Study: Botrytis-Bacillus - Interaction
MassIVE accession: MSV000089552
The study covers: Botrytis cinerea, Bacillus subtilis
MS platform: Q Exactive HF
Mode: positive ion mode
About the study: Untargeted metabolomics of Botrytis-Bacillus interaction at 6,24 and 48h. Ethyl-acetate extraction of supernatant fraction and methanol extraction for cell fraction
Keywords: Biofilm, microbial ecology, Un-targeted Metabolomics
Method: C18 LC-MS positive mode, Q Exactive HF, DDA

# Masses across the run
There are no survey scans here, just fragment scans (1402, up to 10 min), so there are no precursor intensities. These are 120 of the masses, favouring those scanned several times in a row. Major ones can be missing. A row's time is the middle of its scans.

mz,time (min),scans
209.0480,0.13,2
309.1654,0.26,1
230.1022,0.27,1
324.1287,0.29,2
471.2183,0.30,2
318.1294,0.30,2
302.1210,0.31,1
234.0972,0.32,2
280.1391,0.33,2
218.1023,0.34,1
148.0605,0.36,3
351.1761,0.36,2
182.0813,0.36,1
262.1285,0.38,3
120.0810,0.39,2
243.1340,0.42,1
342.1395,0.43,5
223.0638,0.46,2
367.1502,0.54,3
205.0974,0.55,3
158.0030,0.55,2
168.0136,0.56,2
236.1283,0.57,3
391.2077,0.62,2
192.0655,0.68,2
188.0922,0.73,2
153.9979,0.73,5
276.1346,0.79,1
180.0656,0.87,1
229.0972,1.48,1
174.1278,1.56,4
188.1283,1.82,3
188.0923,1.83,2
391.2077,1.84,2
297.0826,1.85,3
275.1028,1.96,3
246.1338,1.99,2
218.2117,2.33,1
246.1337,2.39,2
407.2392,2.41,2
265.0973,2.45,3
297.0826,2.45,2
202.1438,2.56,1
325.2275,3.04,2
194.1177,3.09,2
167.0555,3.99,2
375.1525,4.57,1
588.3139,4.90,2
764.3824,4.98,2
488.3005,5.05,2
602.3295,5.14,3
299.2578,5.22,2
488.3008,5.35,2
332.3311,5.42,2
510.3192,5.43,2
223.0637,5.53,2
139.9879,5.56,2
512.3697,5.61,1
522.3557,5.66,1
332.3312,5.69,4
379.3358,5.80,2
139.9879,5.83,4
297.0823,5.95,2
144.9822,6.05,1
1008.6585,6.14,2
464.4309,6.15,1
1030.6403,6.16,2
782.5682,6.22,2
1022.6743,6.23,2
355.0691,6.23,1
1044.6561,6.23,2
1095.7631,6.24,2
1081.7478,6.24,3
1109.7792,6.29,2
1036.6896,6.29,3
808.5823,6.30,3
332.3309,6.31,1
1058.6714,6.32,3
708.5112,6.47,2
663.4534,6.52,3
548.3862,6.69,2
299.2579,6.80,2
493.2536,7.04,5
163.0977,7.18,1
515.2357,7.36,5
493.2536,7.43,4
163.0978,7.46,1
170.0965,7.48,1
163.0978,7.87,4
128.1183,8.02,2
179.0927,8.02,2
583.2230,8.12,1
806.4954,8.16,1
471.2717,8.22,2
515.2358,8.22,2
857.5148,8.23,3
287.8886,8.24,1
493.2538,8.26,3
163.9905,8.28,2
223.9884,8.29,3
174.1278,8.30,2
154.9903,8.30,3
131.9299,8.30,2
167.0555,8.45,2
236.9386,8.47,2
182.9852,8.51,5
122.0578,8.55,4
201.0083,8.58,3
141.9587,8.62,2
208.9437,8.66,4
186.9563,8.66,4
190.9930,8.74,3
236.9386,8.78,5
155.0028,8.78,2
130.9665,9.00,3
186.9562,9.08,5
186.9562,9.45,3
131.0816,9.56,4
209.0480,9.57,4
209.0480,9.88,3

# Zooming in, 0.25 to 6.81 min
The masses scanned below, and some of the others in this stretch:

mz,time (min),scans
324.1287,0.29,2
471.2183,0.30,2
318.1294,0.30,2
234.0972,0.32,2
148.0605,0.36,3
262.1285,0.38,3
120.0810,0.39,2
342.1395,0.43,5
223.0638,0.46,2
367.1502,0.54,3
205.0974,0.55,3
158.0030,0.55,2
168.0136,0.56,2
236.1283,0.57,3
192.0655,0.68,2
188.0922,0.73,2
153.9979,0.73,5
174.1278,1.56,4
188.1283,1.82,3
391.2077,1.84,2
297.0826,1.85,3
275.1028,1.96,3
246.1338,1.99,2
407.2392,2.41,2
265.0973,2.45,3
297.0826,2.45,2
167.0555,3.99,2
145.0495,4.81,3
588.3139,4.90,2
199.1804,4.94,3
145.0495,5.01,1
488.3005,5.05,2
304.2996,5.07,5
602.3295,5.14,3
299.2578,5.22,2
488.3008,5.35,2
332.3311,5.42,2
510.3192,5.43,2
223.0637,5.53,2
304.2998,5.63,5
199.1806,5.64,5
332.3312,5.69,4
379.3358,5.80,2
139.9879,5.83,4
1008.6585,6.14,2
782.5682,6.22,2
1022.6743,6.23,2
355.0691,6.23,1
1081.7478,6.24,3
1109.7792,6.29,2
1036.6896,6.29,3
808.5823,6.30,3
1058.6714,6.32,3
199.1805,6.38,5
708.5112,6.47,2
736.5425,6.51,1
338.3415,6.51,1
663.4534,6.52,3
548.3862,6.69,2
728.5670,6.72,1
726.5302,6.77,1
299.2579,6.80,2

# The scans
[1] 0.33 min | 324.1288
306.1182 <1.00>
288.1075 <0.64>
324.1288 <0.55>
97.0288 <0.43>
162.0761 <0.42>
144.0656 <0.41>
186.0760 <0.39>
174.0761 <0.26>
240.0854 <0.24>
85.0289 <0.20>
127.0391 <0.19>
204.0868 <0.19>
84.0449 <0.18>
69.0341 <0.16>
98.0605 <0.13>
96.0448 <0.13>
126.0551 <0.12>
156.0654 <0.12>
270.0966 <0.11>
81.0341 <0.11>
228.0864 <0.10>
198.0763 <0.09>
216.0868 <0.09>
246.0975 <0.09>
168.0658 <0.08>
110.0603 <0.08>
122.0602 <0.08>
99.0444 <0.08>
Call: Composition C12H22NO9+; not identified further.
Annotated peaks: 69.0341: C4H5O+; 81.0341: C5H5O+; 84.0449: C4H6NO+; 85.0289: C4H5O2+; 96.0448: C5H6NO+; 97.0288: C5H5O2+; 98.0605: C5H8NO+; 99.0444: C5H7O2+; 110.0603: C6H8NO+; 122.0602: C7H8NO+; 126.0551: C6H8NO2+; 127.0391: C6H7O3+; 144.0656: C6H10NO3+; 156.0654: C7H10NO3+; 162.0761: C6H12NO4+; 168.0658: C8H10NO3+; 174.0761: C7H12NO4+; 186.0760: C8H12NO4+; 198.0763: C9H12NO4+; 204.0868: C8H14NO5+; 216.0868: C9H14NO5+; 228.0864: C10H14NO5+; 246.0975: C10H16NO6+; 288.1075: C12H18NO7+; 306.1182: C12H20NO8+; 324.1288: C12H22NO9+ (precursor)

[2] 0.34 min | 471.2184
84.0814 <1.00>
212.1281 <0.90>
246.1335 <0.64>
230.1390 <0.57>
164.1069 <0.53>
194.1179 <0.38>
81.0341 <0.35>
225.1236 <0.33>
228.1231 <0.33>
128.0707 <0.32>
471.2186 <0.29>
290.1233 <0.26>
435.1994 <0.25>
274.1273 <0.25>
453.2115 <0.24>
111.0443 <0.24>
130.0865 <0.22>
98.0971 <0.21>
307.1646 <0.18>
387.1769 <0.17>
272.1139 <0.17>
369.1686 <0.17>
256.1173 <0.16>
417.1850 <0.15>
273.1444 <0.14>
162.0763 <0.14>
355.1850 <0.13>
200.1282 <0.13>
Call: Ion C18H35N2O12+, likely [M+H]+ of C18H34N2O12; structure open.
Ranked candidates for C18H34N2O12 [M+H]+: O=C(O)C(CCCCNCC(=O)C(O)C(O)C(O)CO)NCC(=O)C(O)C(O)C(O)CO, p=0.44; NC(CCCCNCC(=O)C(O)C(OC1OC(CO)C(O)C(O)C1O)C(O)CO)C(=O)O, p=0.11; NC(CCCCNCC1(O)OCC(O)C(OC2OC(CO)C(O)C(O)C2O)C1O)C(=O)O, p=0.07; none of these, p=0.38
Annotated peaks: 81.0341: C5H5O+; 84.0814: C5H10N+; 98.0971: C6H12N+; 111.0443: C6H7O2+; 128.0707: C6H10NO2+; 130.0865: C6H12NO2+; 162.0763: C6H12NO4+; 164.1069: C10H14NO+; 194.1179: C11H16NO2+; 200.1282: C10H18NO3+; 212.1281: C11H18NO3+; 225.1236: C11H17N2O3+; 228.1231: C11H18NO4+; 230.1390: C11H20NO4+; 246.1335: C11H20NO5+; 273.1444: C12H21N2O5+; 290.1233: C12H20NO7+; 387.1769: C17H27N2O8+; 435.1994: C18H31N2O10+; 471.2186: C18H35N2O12+ (precursor)

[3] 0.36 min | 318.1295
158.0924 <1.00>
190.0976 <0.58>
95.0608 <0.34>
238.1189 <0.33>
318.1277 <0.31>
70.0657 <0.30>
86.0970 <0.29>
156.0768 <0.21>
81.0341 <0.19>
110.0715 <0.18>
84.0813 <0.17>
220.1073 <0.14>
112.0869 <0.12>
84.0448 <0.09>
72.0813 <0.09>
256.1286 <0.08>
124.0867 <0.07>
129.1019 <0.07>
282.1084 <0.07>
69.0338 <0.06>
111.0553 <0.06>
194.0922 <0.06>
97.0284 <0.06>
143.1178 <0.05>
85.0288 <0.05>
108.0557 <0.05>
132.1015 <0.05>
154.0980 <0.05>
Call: Ion C12H20N3O7+, likely [M+H]+ of C12H19N3O7; structure open.
Ranked candidates for C12H19N3O7 [M+H]+: <small>D</small>-Fructose-<small>L</small>-histidine, O=C(O)C(Cc1cnc[nH]1)NCC(=O)C(O)C(O)C(O)CO, p=0.15; N-(1-Deoxy-1-fructosyl)histidine, O=C(O)C(Cc1c[nH]cn1)NCC1(O)OC(CO)C(O)C1O, p=0.06; NC(Cc1cnc[nH]1)C(=O)C(=O)C(O)C(O)C(O)C(O)CO, p=0.03; none of these, p=0.76
Annotated peaks: 69.0338: C4H5O+; 70.0657: C4H8N+; 72.0813: C4H10N+; 81.0341: C5H5O+; 84.0448: C4H6NO+; 84.0813: C5H10N+; 85.0288: C4H5O2+; 86.0970: C5H12N+; 95.0608: C5H7N2+; 97.0284: C5H5O2+; 108.0557: C5H6N3+; 110.0715: C5H8N3+; 111.0553: C5H7N2O+; 112.0869: C5H10N3+; 124.0867: C6H10N3+; 129.1019: C6H13N2O+; 132.1015: C6H14NO2+; 143.1178: C7H15N2O+; 154.0980: C7H12N3O+; 156.0768: C6H10N3O2+; 158.0924: C6H12N3O2+; 190.0976: C10H12N3O+; 194.0922: C9H12N3O2+; 238.1189: C11H16N3O3+; 282.1084: C12H16N3O5+; 318.1277: C12H20N3O7+ (precursor)

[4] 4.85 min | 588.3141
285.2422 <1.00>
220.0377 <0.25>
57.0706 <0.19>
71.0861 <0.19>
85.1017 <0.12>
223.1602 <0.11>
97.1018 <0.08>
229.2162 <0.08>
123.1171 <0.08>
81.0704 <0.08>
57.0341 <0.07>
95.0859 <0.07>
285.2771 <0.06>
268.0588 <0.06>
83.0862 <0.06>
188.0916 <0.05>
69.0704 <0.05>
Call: Composition C25H51NO12P+; not identified further. Class: Glycerophospholipids.
Annotated peaks: 57.0341: C3H5O+; 57.0706: C4H9+; 69.0704: C5H9+; 71.0861: C5H11+; 81.0704: C6H9+; 83.0862: C6H11+; 85.1017: C6H13+; 95.0859: C7H11+; 97.1018: C7H13+; 123.1171: C9H15+; 188.0916: C8H14NO4+; 220.0377: C7H11NO5P+; 229.2162: C14H29O2+; 268.0588: C8H15NO7P+; 285.2422: C17H33O3+

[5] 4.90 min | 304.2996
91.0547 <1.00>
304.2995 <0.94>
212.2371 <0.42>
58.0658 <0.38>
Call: [M]+ of C21H38N: Benzododecinium, CCCCCCCCCCCC[N+](C)(C)Cc1ccccc1, or an isomer much like it. Class: Benzene and substituted derivatives.
Annotated peaks: 58.0658: C3H8N+; 91.0547: C7H7+; 212.2371: C14H30N+; 304.2995: C21H38N+ (precursor)

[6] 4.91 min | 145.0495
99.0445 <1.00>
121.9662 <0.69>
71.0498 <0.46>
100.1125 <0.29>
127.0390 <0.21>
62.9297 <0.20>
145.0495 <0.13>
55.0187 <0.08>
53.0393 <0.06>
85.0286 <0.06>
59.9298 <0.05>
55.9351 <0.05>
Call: Composition C6H9O4+; not identified further. May be an in-source fragment.
Annotated peaks: 53.0393: C4H5+; 55.0187: C3H3O+; 71.0498: C4H7O+; 85.0286: C4H5O2+; 99.0445: C5H7O2+; 127.0390: C6H7O3+; 145.0495: C6H9O4+ (precursor)

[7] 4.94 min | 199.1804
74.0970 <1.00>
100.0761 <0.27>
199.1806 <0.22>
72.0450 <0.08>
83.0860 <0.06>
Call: Ion C11H23N2O+, likely [M+H]+ of C11H22N2O; structure open. Class: Organic carbonic acids and derivatives.
Ranked candidates for C11H22N2O [M+H]+: 3-cyclohexyl-1,1-diethylurea, CCN(CC)C(=O)NC1CCCCC1, p=0.20; none of these, p=0.80
Annotated peaks: 72.0450: C3H6NO+; 74.0970: C4H12N+; 83.0860: C6H11+; 100.0761: C5H10NO+; 199.1806: C11H23N2O+ (precursor)

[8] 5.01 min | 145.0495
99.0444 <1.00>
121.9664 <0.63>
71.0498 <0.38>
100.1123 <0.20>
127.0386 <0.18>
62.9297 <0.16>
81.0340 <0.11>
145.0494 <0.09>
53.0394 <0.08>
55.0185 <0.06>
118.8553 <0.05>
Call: Composition C6H9O4+; not identified further. May be an in-source fragment.
Annotated peaks: 53.0394: C4H5+; 55.0185: C3H3O+; 71.0498: C4H7O+; 81.0340: C5H5O+; 99.0444: C5H7O2+; 127.0386: C6H7O3+; 145.0494: C6H9O4+ (precursor)

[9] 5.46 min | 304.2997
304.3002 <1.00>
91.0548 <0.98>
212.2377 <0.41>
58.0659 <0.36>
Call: [M]+ of C21H38N: Benzododecinium, CCCCCCCCCCCC[N+](C)(C)Cc1ccccc1, or an isomer much like it. Class: Benzene and substituted derivatives.
Annotated peaks: 58.0659: C3H8N+; 91.0548: C7H7+; 212.2377: C14H30N+; 304.3002: C21H38N+ (precursor)

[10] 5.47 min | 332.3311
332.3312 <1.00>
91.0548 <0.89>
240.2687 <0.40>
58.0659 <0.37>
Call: Composition C23H42N+; not identified further. Class: Benzene and substituted derivatives.
Annotated peaks: 58.0659: C3H8N+; 91.0548: C7H7+; 240.2687: C16H34N+; 332.3312: C23H42N+ (precursor)

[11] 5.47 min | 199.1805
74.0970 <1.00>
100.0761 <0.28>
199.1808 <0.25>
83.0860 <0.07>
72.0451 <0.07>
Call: Ion C11H23N2O+, likely [M+H]+ of C11H22N2O; structure open. Class: Organic carbonic acids and derivatives.
Ranked candidates for C11H22N2O [M+H]+: 3-cyclohexyl-1,1-diethylurea, CCN(CC)C(=O)NC1CCCCC1, p=0.20; none of these, p=0.80
Annotated peaks: 72.0451: C3H6NO+; 74.0970: C4H12N+; 83.0860: C6H11+; 100.0761: C5H10NO+; 199.1808: C11H23N2O+ (precursor)

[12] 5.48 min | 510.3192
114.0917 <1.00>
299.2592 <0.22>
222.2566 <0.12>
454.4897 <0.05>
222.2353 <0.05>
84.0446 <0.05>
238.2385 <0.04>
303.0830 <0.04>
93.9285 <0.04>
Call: Composition C24H49NO8P+; not identified further.
Ranked candidates for C24H48NO8P [M+H]+: CCCCCCCCCCCCCCC(=O)OCC(O)COP(=O)(O)OCCNC(=O)CCC, p=0.42; none of these, p=0.58
Annotated peaks: 84.0446: C4H6NO+; 114.0917: C6H12NO+; 299.2592: C18H35O3+

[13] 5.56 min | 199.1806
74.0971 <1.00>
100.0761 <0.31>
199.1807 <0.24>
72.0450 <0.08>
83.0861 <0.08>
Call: Ion C11H23N2O+, likely [M+H]+ of C11H22N2O; structure open. Class: Organic carbonic acids and derivatives.
Ranked candidates for C11H22N2O [M+H]+: 3-cyclohexyl-1,1-diethylurea, CCN(CC)C(=O)NC1CCCCC1, p=0.20; none of these, p=0.80
Annotated peaks: 72.0450: C3H6NO+; 74.0971: C4H12N+; 83.0861: C6H11+; 100.0761: C5H10NO+; 199.1807: C11H23N2O+ (precursor)

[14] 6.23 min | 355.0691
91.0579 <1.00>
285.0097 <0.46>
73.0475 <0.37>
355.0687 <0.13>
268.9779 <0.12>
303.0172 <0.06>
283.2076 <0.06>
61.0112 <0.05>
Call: Likely siloxane background ion.

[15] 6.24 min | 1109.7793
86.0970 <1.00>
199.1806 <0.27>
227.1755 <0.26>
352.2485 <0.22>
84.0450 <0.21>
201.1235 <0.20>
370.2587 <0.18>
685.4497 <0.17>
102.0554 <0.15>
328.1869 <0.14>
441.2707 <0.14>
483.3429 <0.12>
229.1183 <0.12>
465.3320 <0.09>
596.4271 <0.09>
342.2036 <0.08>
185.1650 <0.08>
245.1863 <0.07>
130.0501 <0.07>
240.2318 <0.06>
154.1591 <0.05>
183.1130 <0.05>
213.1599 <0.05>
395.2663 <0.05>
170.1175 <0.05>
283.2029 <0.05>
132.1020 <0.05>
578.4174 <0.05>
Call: Ion C57H105N8O13+, likely [M+NH4]+ of C57H101N7O13; structure open. Class: Peptidomimetics.
Annotated peaks: 84.0450: C4H6NO+; 86.0970: C5H12N+; 102.0554: C4H8NO2+; 130.0501: C5H8NO3+; 132.1020: C6H14NO2+; 154.1591: C10H20N+; 170.1175: C9H16NO2+; 183.1130: C9H15N2O2+; 185.1650: C10H21N2O+; 199.1806: C11H23N2O+; 201.1235: C9H17N2O3+; 213.1599: C11H21N2O2+; 227.1755: C12H23N2O2+; 229.1183: C10H17N2O4+; 245.1863: C12H25N2O3+; 283.2029: C15H27N2O3+; 328.1869: C15H26N3O5+; 352.2485: C20H34NO4+; 370.2587: C20H36NO5+

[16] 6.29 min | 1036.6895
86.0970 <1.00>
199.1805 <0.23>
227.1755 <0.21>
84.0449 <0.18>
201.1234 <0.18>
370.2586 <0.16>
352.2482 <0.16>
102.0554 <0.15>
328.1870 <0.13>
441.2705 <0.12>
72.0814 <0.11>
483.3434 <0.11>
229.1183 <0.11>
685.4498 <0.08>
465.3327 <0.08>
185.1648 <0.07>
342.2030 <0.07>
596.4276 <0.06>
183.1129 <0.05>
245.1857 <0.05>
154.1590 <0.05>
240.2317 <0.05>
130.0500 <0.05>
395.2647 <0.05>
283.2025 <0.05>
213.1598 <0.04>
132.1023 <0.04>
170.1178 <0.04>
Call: Ion C53H94N7O13+, likely [M+H]+ of C53H93N7O13; structure open. Class: Peptidomimetics.
Annotated peaks: 72.0814: C4H10N+; 84.0449: C4H6NO+; 86.0970: C5H12N+; 102.0554: C4H8NO2+; 130.0500: C5H8NO3+; 132.1023: C6H14NO2+; 154.1590: C10H20N+; 170.1178: C9H16NO2+; 183.1129: C9H15N2O2+; 185.1648: C10H21N2O+; 199.1805: C11H23N2O+; 201.1234: C9H17N2O3+; 213.1598: C11H21N2O2+; 227.1755: C12H23N2O2+; 229.1183: C10H17N2O4+; 245.1857: C12H25N2O3+; 283.2025: C15H27N2O3+; 328.1870: C15H26N3O5+; 342.2030: C16H28N3O5+; 352.2482: C20H34NO4+; 395.2647: C19H39O8+; 465.3327: C26H45N2O5+; 483.3434: C26H47N2O6+

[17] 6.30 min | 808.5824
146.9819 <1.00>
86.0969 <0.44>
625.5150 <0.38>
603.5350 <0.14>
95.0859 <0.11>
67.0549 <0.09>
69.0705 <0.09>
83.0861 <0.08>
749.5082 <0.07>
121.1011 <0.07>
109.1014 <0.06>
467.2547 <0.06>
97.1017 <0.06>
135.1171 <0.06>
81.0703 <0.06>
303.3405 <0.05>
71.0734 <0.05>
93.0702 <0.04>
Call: Best ion formula, uncertain: C44H84NNaO8P+. Class: Glycerophospholipids.
Annotated peaks: 67.0549: C5H7+; 69.0705: C5H9+; 81.0703: C6H9+; 83.0861: C6H11+; 86.0969: C5H12N+; 93.0702: C7H9+; 95.0859: C7H11+; 97.1017: C7H13+; 109.1014: C8H13+; 121.1011: C9H13+; 135.1171: C10H15+; 146.9819: C2H5NaO4P+; 467.2547: C23H41NaO6P+; 749.5082: C41H75NaO8P+

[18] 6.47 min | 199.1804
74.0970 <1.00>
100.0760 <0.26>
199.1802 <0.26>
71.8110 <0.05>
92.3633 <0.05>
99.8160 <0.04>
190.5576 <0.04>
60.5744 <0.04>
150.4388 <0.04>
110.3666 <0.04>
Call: Ion C11H23N2O+, likely [M+H]+ of C11H22N2O; structure open. Class: Organic carbonic acids and derivatives.
Ranked candidates for C11H22N2O [M+H]+: 3-cyclohexyl-1,1-diethylurea, CCN(CC)C(=O)NC1CCCCC1, p=0.22; none of these, p=0.78
Annotated peaks: 74.0970: C4H12N+; 100.0760: C5H10NO+; 199.1802: C11H23N2O+ (precursor)

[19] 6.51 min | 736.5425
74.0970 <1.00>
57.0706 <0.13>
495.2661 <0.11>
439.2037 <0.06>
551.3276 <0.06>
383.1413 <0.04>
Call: Best ion formula, uncertain: C51H71NNaO+. This scan alone may not settle the call.
Annotated peaks: 57.0706: C4H9+; 74.0970: C4H12N+; 383.1413: C27H20NaO+; 439.2037: C31H28NaO+; 495.2661: C35H36NaO+

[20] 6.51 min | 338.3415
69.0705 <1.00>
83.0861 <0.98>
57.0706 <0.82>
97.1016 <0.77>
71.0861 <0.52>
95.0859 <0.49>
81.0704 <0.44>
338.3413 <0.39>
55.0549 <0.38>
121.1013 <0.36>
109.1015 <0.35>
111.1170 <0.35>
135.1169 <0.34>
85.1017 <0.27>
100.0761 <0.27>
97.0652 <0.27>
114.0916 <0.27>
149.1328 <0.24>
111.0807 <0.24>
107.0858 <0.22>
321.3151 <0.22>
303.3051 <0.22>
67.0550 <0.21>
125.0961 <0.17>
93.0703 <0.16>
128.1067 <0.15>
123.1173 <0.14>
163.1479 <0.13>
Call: Ion C22H44NO+, likely [M+H]+ of C22H43NO; structure open. Class: Fatty Acyls.
Annotated peaks: 55.0549: C4H7+; 57.0706: C4H9+; 67.0550: C5H7+; 69.0705: C5H9+; 71.0861: C5H11+; 81.0704: C6H9+; 83.0861: C6H11+; 85.1017: C6H13+; 93.0703: C7H9+; 95.0859: C7H11+; 97.0652: C6H9O+; 97.1016: C7H13+; 100.0761: C5H10NO+; 107.0858: C8H11+; 109.1015: C8H13+; 111.0807: C7H11O+; 111.1170: C8H15+; 114.0916: C6H12NO+; 121.1013: C9H13+; 123.1173: C9H15+; 125.0961: C8H13O+; 128.1067: C7H14NO+; 135.1169: C10H15+; 149.1328: C11H17+; 163.1479: C12H19+; 303.3051: C22H39+; 321.3151: C22H41O+; 338.3413: C22H44NO+ (precursor)

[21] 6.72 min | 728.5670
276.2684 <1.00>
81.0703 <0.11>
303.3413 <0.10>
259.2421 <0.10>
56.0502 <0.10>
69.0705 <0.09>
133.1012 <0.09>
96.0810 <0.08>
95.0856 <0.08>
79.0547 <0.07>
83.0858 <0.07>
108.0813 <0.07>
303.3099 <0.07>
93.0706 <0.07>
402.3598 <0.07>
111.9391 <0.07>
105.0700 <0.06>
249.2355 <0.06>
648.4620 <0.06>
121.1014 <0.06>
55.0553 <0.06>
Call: Probably HexCer 35:2;O3, C41H77NO9, as [M+H]+.
Annotated peaks: 55.0553: C4H7+; 56.0502: C3H6N+; 69.0705: C5H9+; 79.0547: C6H7+; 81.0703: C6H9+; 83.0858: C6H11+; 93.0706: C7H9+; 95.0856: C7H11+; 96.0810: C6H10N+; 105.0700: C8H9+; 108.0813: C7H10N+; 121.1014: C9H13+; 133.1012: C10H13+; 259.2421: C19H31+; 276.2684: C19H34N+; 402.3598: C23H48NO4+

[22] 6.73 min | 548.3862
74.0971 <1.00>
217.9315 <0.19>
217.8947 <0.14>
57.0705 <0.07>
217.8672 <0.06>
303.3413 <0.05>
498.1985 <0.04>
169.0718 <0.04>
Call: Fragments with one fitting formula: 74.0971 C4H12N+, 57.0705 C4H9+.

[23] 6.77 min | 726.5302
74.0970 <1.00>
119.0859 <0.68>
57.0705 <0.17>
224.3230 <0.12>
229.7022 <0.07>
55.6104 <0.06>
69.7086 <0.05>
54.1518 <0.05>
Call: Best ion formula, uncertain: C37H77NO10P+. This ion alone may not settle the call.
Annotated peaks: 57.0705: C4H9+; 119.0859: C9H11+

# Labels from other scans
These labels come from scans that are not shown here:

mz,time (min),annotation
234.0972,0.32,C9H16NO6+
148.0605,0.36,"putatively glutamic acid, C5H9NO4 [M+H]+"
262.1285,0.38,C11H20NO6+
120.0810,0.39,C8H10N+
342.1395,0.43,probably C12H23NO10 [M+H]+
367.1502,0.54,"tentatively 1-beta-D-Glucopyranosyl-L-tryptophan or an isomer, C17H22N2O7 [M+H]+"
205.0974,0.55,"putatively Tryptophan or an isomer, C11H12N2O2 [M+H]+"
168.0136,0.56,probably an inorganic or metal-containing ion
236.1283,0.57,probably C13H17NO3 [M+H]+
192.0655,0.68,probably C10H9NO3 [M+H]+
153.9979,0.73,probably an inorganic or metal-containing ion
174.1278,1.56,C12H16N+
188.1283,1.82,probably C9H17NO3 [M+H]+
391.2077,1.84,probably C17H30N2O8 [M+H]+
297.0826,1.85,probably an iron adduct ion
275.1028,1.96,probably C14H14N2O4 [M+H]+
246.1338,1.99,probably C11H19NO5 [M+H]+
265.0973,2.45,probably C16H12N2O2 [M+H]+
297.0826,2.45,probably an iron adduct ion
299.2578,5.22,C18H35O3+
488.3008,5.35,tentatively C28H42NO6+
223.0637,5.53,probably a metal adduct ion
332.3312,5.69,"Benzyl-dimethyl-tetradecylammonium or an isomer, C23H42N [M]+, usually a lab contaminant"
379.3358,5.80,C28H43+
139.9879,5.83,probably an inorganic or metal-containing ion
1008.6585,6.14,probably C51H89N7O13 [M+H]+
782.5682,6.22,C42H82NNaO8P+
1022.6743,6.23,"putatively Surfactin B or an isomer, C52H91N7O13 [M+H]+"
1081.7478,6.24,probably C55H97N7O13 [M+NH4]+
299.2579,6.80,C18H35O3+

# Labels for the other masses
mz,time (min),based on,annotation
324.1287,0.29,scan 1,C12H22NO9+
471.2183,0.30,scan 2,probably C18H34N2O12 [M+H]+
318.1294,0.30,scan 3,probably C12H19N3O7 [M+H]+
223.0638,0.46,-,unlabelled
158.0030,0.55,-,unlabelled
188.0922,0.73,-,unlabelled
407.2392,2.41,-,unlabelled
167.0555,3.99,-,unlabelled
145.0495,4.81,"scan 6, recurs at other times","C6H9O4+ (perhaps background, or a peak's tail)"
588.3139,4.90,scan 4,C25H51NO12P+
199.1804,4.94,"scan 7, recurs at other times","probably C11H22N2O [M+H]+ (perhaps background, or a peak's tail)"
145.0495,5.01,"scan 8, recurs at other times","C6H9O4+ (perhaps background, or a peak's tail)"
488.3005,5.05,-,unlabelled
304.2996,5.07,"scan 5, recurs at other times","Benzododecinium or an isomer, C21H38N [M]+, usually a lab contaminant (perhaps background, or a peak's tail)"
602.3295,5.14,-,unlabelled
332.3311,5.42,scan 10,C23H42N+
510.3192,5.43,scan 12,C24H49NO8P+
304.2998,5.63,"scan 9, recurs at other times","Benzododecinium or an isomer, C21H38N [M]+, usually a lab contaminant (perhaps background, or a peak's tail)"
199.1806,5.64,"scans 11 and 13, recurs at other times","probably C11H22N2O [M+H]+ (perhaps background, or a peak's tail)"
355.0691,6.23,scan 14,probably a siloxane background ion
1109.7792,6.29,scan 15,probably C57H101N7O13 [M+NH4]+
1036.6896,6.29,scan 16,probably C53H93N7O13 [M+H]+
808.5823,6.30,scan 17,tentatively C44H84NNaO8P+
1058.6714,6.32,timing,probably [M+Na]+ of the molecule that gives 1036.6896 (C53H93N7O13)
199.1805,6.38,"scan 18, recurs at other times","probably C11H22N2O [M+H]+ (perhaps background, or a peak's tail)"
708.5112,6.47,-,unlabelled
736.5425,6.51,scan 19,tentatively C51H71NNaO+
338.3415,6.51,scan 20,probably C22H43NO [M+H]+
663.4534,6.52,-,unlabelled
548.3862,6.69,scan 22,unlabelled
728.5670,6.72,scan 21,"likely HexCer 35:2;O3, C41H77NO9 [M+H]+"
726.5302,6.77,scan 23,tentatively C37H77NO10P+

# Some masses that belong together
- At 6.29 min, 2 masses probably come from one molecule, C53H93N7O13: 1036.6896 [M+H]+ and 1058.6714 [M+Na]+.